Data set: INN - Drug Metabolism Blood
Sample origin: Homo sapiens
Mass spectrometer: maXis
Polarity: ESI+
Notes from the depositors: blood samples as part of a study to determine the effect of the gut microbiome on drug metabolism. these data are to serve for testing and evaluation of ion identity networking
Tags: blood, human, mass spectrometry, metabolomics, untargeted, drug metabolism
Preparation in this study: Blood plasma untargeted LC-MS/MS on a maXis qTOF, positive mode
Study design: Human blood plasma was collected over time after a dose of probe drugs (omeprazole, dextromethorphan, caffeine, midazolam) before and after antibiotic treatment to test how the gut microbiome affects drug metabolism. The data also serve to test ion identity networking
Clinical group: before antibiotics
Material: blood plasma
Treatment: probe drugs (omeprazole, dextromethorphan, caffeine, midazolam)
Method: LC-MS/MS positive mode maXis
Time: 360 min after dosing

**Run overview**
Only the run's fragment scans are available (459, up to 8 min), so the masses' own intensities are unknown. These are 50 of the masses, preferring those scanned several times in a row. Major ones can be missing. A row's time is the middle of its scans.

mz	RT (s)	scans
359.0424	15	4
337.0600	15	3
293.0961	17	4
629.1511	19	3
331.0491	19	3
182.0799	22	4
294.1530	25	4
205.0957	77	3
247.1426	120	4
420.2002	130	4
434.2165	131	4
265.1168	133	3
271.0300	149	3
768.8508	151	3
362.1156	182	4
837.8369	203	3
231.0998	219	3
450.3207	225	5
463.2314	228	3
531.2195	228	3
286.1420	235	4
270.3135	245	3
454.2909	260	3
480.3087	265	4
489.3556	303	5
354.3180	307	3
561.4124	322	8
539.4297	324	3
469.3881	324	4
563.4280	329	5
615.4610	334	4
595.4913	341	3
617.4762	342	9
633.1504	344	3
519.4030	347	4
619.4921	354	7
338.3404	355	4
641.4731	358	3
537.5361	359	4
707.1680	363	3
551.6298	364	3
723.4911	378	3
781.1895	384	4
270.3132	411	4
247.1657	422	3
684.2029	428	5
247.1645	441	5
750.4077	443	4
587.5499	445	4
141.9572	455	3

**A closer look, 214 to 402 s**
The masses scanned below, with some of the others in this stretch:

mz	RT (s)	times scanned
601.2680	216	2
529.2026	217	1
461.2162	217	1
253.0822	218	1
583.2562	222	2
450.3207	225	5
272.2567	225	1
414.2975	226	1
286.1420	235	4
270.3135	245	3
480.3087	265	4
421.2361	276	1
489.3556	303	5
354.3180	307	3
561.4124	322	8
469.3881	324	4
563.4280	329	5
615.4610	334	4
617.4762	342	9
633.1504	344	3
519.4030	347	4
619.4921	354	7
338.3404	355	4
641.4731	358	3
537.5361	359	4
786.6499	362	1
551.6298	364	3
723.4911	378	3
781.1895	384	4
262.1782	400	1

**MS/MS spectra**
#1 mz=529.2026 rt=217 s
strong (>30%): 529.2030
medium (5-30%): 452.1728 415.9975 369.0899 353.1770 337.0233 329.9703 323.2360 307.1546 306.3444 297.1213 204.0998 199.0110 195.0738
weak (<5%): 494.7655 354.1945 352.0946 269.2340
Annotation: Ion formula probably C26H34NaO10+. A better scan would help confirm this.

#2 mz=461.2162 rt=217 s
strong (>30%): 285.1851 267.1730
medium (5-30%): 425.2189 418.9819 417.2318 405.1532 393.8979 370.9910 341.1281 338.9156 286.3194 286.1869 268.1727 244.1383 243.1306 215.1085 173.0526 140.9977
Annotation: Ion formula probably C25H33O8+. A better scan would help confirm this.
Annotated peaks: m/z 215.1085 C14H15O2+; m/z 267.1730 C19H23O+; m/z 285.1851 C19H25O2+; m/z 405.1532 C21H25O8+; m/z 417.2318 C24H33O6+

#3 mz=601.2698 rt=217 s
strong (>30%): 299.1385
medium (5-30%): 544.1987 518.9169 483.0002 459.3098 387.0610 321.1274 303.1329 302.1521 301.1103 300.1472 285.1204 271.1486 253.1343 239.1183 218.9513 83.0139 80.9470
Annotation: Ion formula probably C33H37N4O7+. A better scan would help confirm this.
Annotated peaks: m/z 83.0139 C4H3O2+; m/z 239.1183 C15H15N2O+; m/z 253.1343 C16H17N2O+; m/z 321.1274 C24H17O+; m/z 387.0610 C21H11N2O6+

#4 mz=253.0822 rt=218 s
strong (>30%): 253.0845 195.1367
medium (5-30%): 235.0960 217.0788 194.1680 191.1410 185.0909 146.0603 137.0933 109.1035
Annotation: The ion is C14H14NaO3+. This ion alone may not settle the call. Much of the strong signal is not assigned to this ion.

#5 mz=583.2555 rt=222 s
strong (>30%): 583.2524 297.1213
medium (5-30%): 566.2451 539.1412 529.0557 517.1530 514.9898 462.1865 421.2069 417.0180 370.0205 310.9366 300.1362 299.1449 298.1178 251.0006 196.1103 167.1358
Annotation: Ion formula probably C33H35N4O6+. A better scan would help confirm this.

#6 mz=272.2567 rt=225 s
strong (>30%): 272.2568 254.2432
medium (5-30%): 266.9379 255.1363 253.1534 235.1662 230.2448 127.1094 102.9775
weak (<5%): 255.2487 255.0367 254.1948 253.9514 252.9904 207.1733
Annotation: Ion formula probably C16H34NO2+.

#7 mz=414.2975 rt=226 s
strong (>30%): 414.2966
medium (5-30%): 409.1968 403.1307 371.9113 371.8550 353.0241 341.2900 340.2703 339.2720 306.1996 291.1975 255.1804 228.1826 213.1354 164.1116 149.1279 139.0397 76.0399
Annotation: The ion is C26H40NO3+. A better scan would help confirm this.

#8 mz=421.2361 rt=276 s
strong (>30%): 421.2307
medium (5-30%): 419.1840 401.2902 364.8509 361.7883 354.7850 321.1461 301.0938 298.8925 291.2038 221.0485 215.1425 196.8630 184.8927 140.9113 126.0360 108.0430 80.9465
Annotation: Ion formula probably C18H39NaO7P+. A better scan would help confirm this.

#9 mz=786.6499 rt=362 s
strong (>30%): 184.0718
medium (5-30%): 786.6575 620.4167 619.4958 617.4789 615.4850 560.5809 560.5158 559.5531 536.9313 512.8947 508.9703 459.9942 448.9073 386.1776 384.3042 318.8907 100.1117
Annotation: Tentatively the lipid SM 40:2;O2 (C45H89N2O6P, [M+H]+). The selected precursor is its M+1 isotope peak.

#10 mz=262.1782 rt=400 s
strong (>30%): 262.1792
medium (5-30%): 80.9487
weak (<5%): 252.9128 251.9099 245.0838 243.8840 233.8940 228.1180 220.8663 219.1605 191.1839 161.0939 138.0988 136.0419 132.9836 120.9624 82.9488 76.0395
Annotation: By mass alone: 76.0395 C2H6NO2+. No formula scored well. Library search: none.

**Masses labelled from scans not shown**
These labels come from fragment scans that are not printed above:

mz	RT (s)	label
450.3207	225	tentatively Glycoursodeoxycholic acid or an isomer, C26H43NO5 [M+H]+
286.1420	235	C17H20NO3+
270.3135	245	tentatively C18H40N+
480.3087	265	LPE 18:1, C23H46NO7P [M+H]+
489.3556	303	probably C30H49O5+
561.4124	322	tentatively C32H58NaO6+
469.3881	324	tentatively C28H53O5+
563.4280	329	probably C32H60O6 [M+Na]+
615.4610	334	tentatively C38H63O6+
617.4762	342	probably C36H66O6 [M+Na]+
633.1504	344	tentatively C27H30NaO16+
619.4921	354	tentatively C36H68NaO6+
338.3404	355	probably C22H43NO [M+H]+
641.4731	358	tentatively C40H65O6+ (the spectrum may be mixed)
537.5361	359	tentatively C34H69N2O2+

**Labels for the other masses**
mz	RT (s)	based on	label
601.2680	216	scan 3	tentatively C33H37N4O7+
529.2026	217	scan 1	tentatively C26H34NaO10+
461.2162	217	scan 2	tentatively C25H33O8+
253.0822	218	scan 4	probably C14H14NaO3+ (the spectrum may be mixed)
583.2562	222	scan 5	tentatively C33H35N4O6+
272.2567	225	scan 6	tentatively C16H34NO2+
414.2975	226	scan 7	probably C26H40NO3+
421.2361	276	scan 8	tentatively C18H39NaO7P+
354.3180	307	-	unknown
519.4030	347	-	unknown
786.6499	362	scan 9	perhaps an isotope peak of C45H90N2O6P+
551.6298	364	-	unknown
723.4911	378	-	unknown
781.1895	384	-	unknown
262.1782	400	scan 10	unknown